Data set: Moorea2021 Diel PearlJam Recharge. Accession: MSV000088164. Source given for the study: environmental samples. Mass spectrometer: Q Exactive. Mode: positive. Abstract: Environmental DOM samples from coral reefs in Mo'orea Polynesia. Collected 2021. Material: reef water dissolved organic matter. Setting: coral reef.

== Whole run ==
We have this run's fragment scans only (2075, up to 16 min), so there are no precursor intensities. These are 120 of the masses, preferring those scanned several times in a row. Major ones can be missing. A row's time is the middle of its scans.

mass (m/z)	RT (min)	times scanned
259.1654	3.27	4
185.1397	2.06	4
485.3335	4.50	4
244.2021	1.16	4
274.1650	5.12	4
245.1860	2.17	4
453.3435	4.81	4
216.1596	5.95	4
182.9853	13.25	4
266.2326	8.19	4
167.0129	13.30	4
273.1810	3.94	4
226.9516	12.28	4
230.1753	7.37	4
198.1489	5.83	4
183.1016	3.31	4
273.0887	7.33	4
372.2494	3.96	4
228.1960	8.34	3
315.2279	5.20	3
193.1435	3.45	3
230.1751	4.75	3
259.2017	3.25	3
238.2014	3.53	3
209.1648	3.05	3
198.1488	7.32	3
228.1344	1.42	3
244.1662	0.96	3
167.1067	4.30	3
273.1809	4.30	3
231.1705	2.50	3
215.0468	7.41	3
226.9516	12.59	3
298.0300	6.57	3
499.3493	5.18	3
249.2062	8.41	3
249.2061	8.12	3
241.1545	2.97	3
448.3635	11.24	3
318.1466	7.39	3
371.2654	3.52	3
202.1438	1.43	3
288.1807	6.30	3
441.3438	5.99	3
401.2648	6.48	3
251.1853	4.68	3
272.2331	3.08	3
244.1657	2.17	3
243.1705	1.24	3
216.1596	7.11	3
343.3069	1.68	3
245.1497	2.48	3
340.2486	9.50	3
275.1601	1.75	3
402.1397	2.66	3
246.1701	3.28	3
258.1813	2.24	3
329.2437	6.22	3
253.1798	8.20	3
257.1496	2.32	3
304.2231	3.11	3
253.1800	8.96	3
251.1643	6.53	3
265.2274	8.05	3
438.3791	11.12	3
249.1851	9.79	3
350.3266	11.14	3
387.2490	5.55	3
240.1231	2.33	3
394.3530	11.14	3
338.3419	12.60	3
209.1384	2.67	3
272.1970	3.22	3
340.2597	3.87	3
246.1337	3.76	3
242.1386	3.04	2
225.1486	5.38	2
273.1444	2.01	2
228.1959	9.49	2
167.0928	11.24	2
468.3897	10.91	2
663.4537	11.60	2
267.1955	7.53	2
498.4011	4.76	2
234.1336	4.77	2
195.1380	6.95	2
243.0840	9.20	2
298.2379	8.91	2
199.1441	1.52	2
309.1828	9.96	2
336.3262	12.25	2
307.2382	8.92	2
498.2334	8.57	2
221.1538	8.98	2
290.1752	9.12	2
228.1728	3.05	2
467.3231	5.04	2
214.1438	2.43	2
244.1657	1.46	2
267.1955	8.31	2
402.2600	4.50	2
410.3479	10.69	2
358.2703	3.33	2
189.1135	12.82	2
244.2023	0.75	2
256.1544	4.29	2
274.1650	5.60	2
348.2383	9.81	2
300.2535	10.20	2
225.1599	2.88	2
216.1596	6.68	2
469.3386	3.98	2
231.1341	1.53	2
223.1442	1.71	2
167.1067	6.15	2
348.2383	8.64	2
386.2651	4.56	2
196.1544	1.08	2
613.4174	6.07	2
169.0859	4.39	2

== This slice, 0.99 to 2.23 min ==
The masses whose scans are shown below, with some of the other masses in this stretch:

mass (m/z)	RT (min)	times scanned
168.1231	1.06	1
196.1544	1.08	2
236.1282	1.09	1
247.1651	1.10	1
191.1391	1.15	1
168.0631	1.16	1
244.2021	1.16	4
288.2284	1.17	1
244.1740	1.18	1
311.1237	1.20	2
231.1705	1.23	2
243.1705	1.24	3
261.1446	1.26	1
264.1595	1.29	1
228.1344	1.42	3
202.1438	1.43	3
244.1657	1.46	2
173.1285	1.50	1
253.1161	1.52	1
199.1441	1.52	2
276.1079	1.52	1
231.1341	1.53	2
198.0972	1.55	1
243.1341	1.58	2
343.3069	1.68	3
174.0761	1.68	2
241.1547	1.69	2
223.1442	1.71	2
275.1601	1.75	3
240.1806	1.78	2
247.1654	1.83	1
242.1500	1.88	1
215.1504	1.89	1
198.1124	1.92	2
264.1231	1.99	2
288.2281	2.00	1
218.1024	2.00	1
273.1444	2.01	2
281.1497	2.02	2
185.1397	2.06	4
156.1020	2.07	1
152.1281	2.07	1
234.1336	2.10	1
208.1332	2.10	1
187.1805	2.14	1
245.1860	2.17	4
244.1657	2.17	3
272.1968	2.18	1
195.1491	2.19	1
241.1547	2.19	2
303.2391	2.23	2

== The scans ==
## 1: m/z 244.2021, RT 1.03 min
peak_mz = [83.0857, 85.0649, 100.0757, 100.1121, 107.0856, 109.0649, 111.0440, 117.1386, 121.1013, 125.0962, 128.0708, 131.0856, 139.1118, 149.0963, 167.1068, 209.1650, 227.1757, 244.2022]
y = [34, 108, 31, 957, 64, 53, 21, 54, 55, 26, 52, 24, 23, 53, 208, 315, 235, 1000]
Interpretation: Ion C12H26N3O2+, likely [M+H]+ of C12H25N3O2; structure open.
Candidates for C12H25N3O2 [M+H]+, with the chance of each:
  N'-(6-aminohexyl)hexanediamide, NCCCCCCNC(=O)CCCCC(N)=O 52%
  not listed 48%
Peak formulas, by exact mass:
  244.2022 precursor
  227.1757 C12H23N2O2+ (loss of NH3)
  209.1650 C12H21N2O+ (loss of H2O + NH3)
  128.0708 C6H10NO2+ (loss of C6H16N2)
  121.1013 C9H13+
  117.1386 C6H17N2+ (loss of C6H9NO2)
  109.0649 C7H9O+
  107.0856 C8H11+
  100.1121 C6H14N+ (loss of C6H12N2O2)
  85.0649 C5H9O+ (loss of C7H17N3O)

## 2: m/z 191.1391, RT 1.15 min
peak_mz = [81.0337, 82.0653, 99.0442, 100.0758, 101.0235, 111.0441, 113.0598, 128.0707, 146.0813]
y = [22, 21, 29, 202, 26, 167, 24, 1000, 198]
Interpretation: Ion formula C8H19N2O3+; adduct and structure open.
Peak formulas, by exact mass:
  146.0813 C6H12NO3+ (loss of C2H7N)
  128.0707 C6H10NO2+
  100.0758 C5H10NO+ (loss of C3H9NO2)

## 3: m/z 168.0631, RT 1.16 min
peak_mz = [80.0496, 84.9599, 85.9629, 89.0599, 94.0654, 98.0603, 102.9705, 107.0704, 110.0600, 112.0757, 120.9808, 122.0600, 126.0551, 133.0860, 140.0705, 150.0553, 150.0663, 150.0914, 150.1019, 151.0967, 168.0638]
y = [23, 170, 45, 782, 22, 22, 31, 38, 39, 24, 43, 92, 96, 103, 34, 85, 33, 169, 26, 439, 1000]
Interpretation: Small ions: 126.0551 C6H8NO2+, 89.0599 C4H9O2+. Often a marker: 89.0599 (polyethylene glycol unit); isomers are possible. No formula scored well. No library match.

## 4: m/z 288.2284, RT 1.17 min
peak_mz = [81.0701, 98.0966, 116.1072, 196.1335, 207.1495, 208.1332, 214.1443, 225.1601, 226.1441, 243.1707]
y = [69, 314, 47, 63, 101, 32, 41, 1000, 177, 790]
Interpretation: Precursor loses C2H7N to 243.1707. Candidate ion formulas, none certain: C14H30N3O3+, score 0.83. If right, neutral C14H29N3O3, [M+H]+. If C14H30N3O3+: assigned product ions: 243.1707 C12H23N2O3+, 225.1601 C12H21N2O2+, 214.1443 C11H20NO3+, 207.1495 C12H19N2O+, 196.1335 C11H18NO2+, 116.1072 C6H14NO+, 98.0966 C6H12N+, 81.0701 C6H9+. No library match.

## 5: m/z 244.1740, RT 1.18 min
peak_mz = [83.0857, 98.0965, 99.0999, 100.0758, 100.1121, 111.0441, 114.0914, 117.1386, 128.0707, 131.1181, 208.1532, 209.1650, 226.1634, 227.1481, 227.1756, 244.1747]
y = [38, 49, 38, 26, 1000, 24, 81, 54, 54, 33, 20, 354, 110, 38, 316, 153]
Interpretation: Best ion formula, uncertain: C12H23N2O3+. The selected precursor is its M+1 isotope peak.

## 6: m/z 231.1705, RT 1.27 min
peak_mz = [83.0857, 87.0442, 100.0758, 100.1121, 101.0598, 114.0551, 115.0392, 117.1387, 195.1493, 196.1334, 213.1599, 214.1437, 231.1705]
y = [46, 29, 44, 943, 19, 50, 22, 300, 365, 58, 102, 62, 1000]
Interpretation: Likely 5-(6-aminohexylamino)-5-oxopentanoic acid, NCCCCCCNC(=O)CCCC(=O)O (C11H22N2O3, [M+H]+). Class: Fatty Acyls.
Candidates for C11H22N2O3 [M+H]+, with the chance of each:
  5-(6-aminohexylamino)-5-oxopentanoic acid, NCCCCCCNC(=O)CCCC(=O)O 72%
  not listed 28%
Peak formulas, by exact mass:
  231.1705 precursor
  214.1437 C11H20NO3+ (loss of NH3)
  213.1599 C11H21N2O2+ (loss of H2O)
  196.1334 C11H18NO2+ (loss of H2O + NH3)
  195.1493 C11H19N2O+ (loss of 2 H2O)
  117.1387 C6H17N2+ (piece *NCCCCCCN)
  114.0551 C5H8NO2+ (loss of C6H15NO)
  100.1121 C6H14N+ (piece *CCCCCCN)
  100.0758 C5H10NO+ (loss of C6H13NO2)
  83.0857 C6H11+ (loss of C5H12N2O3)

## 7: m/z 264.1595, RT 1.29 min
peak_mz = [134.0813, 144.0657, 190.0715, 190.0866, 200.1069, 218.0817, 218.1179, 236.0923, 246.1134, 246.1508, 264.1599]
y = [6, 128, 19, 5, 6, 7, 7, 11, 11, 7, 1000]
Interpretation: Ion formula C15H22NO3+; adduct and structure open.
Peak formulas, by exact mass:
  264.1599 precursor
  218.1179 C13H16NO2+ (loss of C2H6O)
  200.1069 C13H14NO+
  190.0866 C11H12NO2+ (loss of C4H10O)
  144.0657 C6H10NO3+ (loss of C9H12)
  134.0813 C5H12NO3+ (loss of C10H10)

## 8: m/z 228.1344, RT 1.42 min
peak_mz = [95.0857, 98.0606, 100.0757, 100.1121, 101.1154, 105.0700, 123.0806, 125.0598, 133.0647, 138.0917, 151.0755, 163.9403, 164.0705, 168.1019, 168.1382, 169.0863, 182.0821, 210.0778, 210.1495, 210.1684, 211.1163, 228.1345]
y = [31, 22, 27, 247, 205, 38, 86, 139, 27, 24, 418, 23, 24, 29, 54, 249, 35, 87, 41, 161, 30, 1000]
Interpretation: Best ion formula, uncertain: C10H18N3O3+. Another ion of the same compound would help confirm this.
Peak formulas, by exact mass:
  228.1345 precursor
  182.0821 C9H12NO3+ (loss of CH6N2)
  169.0863 C9H13O3+ (loss of CH5N3)
  168.1019 C9H14NO2+ (loss of CH4N2O)
  164.0705 C9H10NO2+
  151.0755 C9H11O2+ (loss of CH7N3O)
  138.0917 C8H12NO+ (loss of C2H6N2O2)
  133.0647 C9H9O+
  125.0598 C7H9O2+ (loss of C3H9N3O)
  123.0806 C8H11O+ (loss of C2H7N3O2)
  105.0700 C8H9+ (loss of C2H9N3O3)
  100.1121 C6H14N+ (loss of C4H4N2O3)
  100.0757 C5H10NO+ (loss of C5H8N2O2)
  98.0606 C5H8NO+ (loss of C5H10N2O2)
  95.0857 C7H11+ (loss of C3H7N3O3)

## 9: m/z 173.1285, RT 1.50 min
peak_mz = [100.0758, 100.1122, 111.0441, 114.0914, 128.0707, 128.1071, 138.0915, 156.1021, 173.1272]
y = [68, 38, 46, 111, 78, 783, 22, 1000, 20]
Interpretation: Ion C8H17N2O2+, likely [M+H]+ of C8H16N2O2; structure open.
Peak formulas, by exact mass:
  173.1272 precursor
  156.1021 C8H14NO2+ (loss of NH3)
  128.1071 C7H14NO+ (loss of CH3NO)
  128.0707 C6H10NO2+ (loss of C2H7N)
  114.0914 C6H12NO+ (loss of C2H5NO)
  100.0758 C5H10NO+ (loss of C3H7NO)

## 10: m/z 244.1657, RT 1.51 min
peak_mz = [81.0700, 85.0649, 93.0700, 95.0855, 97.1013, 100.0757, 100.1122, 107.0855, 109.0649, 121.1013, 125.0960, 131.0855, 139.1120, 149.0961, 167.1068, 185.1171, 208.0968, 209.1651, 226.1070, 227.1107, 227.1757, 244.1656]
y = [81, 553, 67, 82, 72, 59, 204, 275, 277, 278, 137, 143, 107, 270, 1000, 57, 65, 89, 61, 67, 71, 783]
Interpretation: Best ion formula, uncertain: C11H22N3O3+.
Peak formulas, by exact mass:
  244.1656 precursor
  185.1171 C10H17O3+ (loss of CH5N3)
  167.1068 C10H15O2+ (loss of CH7N3O)
  149.0961 C10H13O+
  139.1120 C9H15O+ (loss of C2H7N3O2)
  131.0855 C10H11+
  125.0960 C8H13O+ (loss of C3H9N3O2)
  121.1013 C9H13+ (loss of C2H9N3O3)
  109.0649 C7H9O+ (loss of C4H13N3O2)
  107.0855 C8H11+ (loss of C3H11N3O3)
  100.1122 C6H14N+ (loss of C5H8N2O3)
  100.0757 C5H10NO+ (loss of C6H12N2O2)
  97.1013 C7H13+ (loss of C4H9N3O3)
  95.0855 C7H11+ (loss of C4H11N3O3)
  93.0700 C7H9+ (loss of C4H13N3O3)
  85.0649 C5H9O+ (loss of C6H13N3O2)
  81.0700 C6H9+ (loss of C5H13N3O3)

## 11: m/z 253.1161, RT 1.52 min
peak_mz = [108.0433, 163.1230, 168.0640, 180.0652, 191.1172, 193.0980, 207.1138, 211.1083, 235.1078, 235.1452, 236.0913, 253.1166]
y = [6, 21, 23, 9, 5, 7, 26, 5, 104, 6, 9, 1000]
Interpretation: Ion C10H18N2NaO4+, likely [M+Na]+ of C10H18N2O4; structure open.

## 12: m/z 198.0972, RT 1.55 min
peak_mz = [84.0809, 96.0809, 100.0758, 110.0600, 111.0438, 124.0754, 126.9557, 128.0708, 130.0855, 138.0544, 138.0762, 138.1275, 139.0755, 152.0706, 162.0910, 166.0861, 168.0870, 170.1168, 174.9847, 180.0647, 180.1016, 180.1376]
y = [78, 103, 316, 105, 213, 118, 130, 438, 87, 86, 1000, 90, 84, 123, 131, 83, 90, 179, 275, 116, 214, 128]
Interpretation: Best ion formula, uncertain: C6H16NO6+. The call may need more than this one scan.

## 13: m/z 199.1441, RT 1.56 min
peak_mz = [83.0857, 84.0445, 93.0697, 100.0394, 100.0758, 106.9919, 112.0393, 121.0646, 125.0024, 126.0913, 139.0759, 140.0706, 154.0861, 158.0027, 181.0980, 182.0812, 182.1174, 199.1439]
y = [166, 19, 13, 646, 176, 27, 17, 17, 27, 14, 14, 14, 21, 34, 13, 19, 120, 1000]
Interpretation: Ion formula C10H19N2O2+; adduct and structure open.
Peak formulas, by exact mass:
  199.1439 precursor
  182.1174 C10H16NO2+ (loss of NH3)
  100.0758 C5H10NO+ (loss of C5H9NO)
  100.0394 C4H6NO2+ (loss of C6H13N)
  83.0857 C6H11+ (loss of C4H8N2O2)

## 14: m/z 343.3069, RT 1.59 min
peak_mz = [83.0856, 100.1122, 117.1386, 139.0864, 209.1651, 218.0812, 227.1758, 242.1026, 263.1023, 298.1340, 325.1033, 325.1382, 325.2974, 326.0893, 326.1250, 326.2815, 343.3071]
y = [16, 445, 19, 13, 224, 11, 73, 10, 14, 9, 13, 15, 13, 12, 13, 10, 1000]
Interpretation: Best ion formula, uncertain: C18H39N4O2+. The call may need more than this one scan.
Candidates for C18H38N4O2 [M+H]+, with the chance of each:
  N,N'-bis(6-aminohexyl)hexanediamide, NCCCCCCNC(=O)CCCCC(=O)NCCCCCCN 21%
  not listed 79%
Peak formulas, by exact mass:
  343.3071 precursor
  227.1758 C12H23N2O2+ (loss of C6H16N2)
  117.1386 C6H17N2+
  100.1122 C6H14N+

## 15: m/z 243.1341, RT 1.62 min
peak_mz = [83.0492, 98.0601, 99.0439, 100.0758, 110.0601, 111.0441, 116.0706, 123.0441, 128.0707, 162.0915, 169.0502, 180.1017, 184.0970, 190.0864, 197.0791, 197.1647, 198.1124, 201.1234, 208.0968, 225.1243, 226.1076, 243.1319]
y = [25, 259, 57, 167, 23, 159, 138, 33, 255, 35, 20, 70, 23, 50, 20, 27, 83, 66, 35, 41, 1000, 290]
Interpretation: Ion formula C11H19N2O4+; adduct and structure open.
Peak formulas, by exact mass:
  243.1319 precursor
  226.1076 C11H16NO4+ (loss of NH3)
  225.1243 C11H17N2O3+ (loss of H2O)
  201.1234 C9H17N2O3+ (loss of C2H2O)
  198.1124 C10H16NO3+ (loss of CH3NO)
  190.0864 C11H12NO2+ (loss of 2 H2O + NH3)
  180.1017 C10H14NO2+ (loss of CH5NO2)
  128.0707 C6H10NO2+ (loss of C5H9NO2)
  116.0706 C5H10NO2+ (loss of C6H9NO2)
  111.0441 C6H7O2+ (loss of C5H12N2O2)
  100.0758 C5H10NO+ (loss of C6H9NO3)
  99.0439 C5H7O2+ (loss of C6H12N2O2)
  98.0601 C5H8NO+ (loss of C6H11NO3)

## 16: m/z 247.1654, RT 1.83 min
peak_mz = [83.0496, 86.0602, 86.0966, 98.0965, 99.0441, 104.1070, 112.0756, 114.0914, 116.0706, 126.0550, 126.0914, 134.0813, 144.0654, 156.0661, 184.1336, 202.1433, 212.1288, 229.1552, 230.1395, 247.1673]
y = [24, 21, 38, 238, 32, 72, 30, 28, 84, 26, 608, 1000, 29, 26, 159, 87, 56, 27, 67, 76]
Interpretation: Best ion formula, uncertain: C11H23N2O4+.
Peak formulas, by exact mass:
  247.1673 precursor
  230.1395 C11H20NO4+ (loss of NH3)
  212.1288 C11H18NO3+ (loss of H2O + NH3)
  202.1433 C10H20NO3+ (loss of CH3NO)
  184.1336 C10H18NO2+ (loss of CH5NO2)
  134.0813 C5H12NO3+ (loss of C6H11NO)
  126.0914 C7H12NO+ (loss of C4H11NO3)
  116.0706 C5H10NO2+ (loss of C6H13NO2)
  104.1070 C5H14NO+ (loss of C6H9NO3)
  98.0965 C6H12N+ (loss of C5H11NO4)

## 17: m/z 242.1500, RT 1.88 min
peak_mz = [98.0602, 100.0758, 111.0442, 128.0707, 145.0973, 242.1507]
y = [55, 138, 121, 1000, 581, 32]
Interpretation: Best ion formula, uncertain: C11H20N3O3+. Another ion of the same compound would help confirm this.
Peak formulas, by exact mass:
  242.1507 precursor
  145.0973 C6H13N2O2+ (loss of C5H7NO)
  128.0707 C6H10NO2+ (loss of C5H10N2O)
  111.0442 C6H7O2+ (loss of C5H13N3O)
  100.0758 C5H10NO+ (loss of C6H10N2O2)
  98.0602 C5H8NO+ (loss of C6H12N2O2)

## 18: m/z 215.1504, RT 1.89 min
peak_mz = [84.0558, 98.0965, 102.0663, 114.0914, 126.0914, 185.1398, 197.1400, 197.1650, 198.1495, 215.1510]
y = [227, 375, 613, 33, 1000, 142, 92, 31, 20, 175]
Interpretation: Ion C9H19N4O2+, likely [M+H]+ of C9H18N4O2; structure open.
Peak formulas, by exact mass:
  215.1510 precursor
  197.1400 C9H17N4O+ (loss of H2O)
  185.1398 C8H17N4O+ (loss of CH2O)
  126.0914 C7H12NO+ (loss of C2H7N3O)
  102.0663 C3H8N3O+ (loss of C6H11NO)
  98.0965 C6H12N+ (loss of C3H7N3O2)
  84.0558 C3H6N3+ (loss of C6H13NO2)

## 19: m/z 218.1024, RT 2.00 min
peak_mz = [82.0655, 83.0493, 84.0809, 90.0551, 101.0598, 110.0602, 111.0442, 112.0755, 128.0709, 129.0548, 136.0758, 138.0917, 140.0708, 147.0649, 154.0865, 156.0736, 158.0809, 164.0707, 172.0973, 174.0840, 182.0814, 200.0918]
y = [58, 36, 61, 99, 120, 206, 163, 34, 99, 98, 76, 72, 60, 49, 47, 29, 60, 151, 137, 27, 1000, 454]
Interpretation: Ion C9H16NO5+, likely [M+H]+ of C9H15NO5; structure open.
Peak formulas, by exact mass:
  200.0918 C9H14NO4+ (loss of H2O)
  182.0814 C9H12NO3+ (loss of 2 H2O)
  172.0973 C8H14NO3+ (loss of CH2O2)
  164.0707 C9H10NO2+ (loss of 3 H2O)
  158.0809 C7H12NO3+ (loss of C2H4O2)
  154.0865 C8H12NO2+ (loss of CH2O2 + H2O)
  147.0649 C6H11O4+ (loss of C3H5NO)
  140.0708 C7H10NO2+ (loss of C2H6O3)
  138.0917 C8H12NO+ (loss of CH4O4)
  136.0758 C8H10NO+
  129.0548 C6H9O3+ (loss of C3H7NO2)
  128.0709 C6H10NO2+ (loss of C3H6O3)
  111.0442 C6H7O2+ (loss of C3H9NO3)
  110.0602 C6H8NO+ (loss of C3H8O4)
  101.0598 C5H9O2+ (loss of C4H7NO3)
  90.0551 C3H8NO2+ (loss of C6H8O3)
  84.0809 C5H10N+ (loss of C4H6O5)
  82.0655 C5H8N+ (loss of C4H8O5)

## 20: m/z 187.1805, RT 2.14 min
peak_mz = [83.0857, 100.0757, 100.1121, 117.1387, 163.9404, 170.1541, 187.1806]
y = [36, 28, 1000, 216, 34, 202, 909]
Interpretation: Ion C10H23N2O+, likely [M+H]+ of C10H22N2O; structure open.
Candidates for C10H22N2O [M+H]+, with the chance of each:
  N-(6-aminohexyl)butanamide, CCCC(=O)NCCCCCCN (in silico) 17%
  not listed 83%
Peak formulas, by exact mass:
  187.1806 precursor
  170.1541 C10H20NO+ (loss of NH3)
  117.1387 C6H17N2+ (loss of C4H6O)
  100.1121 C6H14N+ (loss of C4H9NO)

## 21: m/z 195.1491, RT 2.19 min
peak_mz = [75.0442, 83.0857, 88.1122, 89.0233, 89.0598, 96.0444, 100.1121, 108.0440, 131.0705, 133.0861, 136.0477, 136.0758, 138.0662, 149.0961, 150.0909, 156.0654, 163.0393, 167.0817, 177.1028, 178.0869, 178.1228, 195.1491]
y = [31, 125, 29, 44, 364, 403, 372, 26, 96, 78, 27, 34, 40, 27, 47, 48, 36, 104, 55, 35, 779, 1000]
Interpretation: Ion formula C11H19N2O+; adduct and structure open.
Peak formulas, by exact mass:
  195.1491 precursor
  178.1228 C11H16NO+ (loss of NH3)
  150.0909 C9H12NO+ (loss of C2H7N)
  136.0758 C8H10NO+ (loss of C3H9N)
  100.1121 C6H14N+ (loss of C5H5NO)
  96.0444 C5H6NO+ (loss of C6H13N)
  83.0857 C6H11+ (loss of C5H8N2O)

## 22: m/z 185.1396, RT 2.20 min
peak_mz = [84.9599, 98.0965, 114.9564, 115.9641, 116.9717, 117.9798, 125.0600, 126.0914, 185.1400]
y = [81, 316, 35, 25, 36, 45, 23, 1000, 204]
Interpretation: Best ion formula, uncertain: C8H17N4O+. The call may need more than this one scan.
Peak formulas, by exact mass:
  185.1400 precursor
  126.0914 C7H12NO+ (loss of CH5N3)
  98.0965 C6H12N+ (loss of C2H5N3O)

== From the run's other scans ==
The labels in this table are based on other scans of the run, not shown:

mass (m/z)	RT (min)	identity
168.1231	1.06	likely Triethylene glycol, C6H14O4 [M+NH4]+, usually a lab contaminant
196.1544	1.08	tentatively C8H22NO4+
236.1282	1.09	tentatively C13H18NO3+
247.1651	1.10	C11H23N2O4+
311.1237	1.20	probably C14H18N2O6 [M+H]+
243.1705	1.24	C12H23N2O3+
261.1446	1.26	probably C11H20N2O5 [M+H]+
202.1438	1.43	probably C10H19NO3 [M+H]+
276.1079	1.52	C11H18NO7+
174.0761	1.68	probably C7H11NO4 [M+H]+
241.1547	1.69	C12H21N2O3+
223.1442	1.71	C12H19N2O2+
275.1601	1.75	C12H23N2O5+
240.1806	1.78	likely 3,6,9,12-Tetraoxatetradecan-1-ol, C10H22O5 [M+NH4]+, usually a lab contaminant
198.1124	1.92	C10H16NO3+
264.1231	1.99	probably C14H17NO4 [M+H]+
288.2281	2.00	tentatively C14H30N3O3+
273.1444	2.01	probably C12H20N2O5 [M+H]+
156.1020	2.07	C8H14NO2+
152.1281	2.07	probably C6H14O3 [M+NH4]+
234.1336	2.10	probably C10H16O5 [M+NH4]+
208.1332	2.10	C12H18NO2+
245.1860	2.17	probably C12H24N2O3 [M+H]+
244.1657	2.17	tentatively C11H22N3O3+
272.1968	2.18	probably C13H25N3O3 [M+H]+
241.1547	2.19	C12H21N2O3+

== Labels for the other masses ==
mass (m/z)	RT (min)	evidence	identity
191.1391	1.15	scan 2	C8H19N2O3+
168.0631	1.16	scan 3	not assigned
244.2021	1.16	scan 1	probably C12H25N3O2 [M+H]+
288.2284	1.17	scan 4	not assigned
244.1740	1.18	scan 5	perhaps an isotope peak of C12H23N2O3+
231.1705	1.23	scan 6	likely 5-(6-aminohexylamino)-5-oxopentanoic acid, C11H22N2O3 [M+H]+
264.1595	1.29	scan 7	C15H22NO3+
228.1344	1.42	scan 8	tentatively C10H18N3O3+
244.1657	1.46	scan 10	tentatively C11H22N3O3+
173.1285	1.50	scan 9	probably C8H16N2O2 [M+H]+
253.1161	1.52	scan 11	probably C10H18N2O4 [M+Na]+
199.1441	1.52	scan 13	C10H19N2O2+
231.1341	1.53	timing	probably [M+H]+ of the molecule that gives 253.1161 (C10H18N2O4)
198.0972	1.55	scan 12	tentatively C6H16NO6+
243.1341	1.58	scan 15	C11H19N2O4+
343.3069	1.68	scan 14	tentatively C18H39N4O2+
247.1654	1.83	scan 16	tentatively C11H23N2O4+
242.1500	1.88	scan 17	tentatively C11H20N3O3+
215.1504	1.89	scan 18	probably C9H18N4O2 [M+H]+
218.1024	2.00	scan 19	probably C9H15NO5 [M+H]+
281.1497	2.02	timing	probably [M+NH4]+ of the molecule that gives 264.1231 (C14H17NO4)
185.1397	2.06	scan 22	tentatively C8H17N4O+
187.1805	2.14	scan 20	probably C10H22N2O [M+H]+
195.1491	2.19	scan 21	C11H19N2O+
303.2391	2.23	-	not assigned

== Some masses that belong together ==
- At 1.52 min, 2 masses probably come from one molecule, C10H18N2O4: 253.1161 [M+Na]+ and 231.1341 [M+H]+.
- At 1.99 min, 2 masses probably come from one molecule, C14H17NO4: 264.1231 [M+H]+ and 281.1497 [M+NH4]+.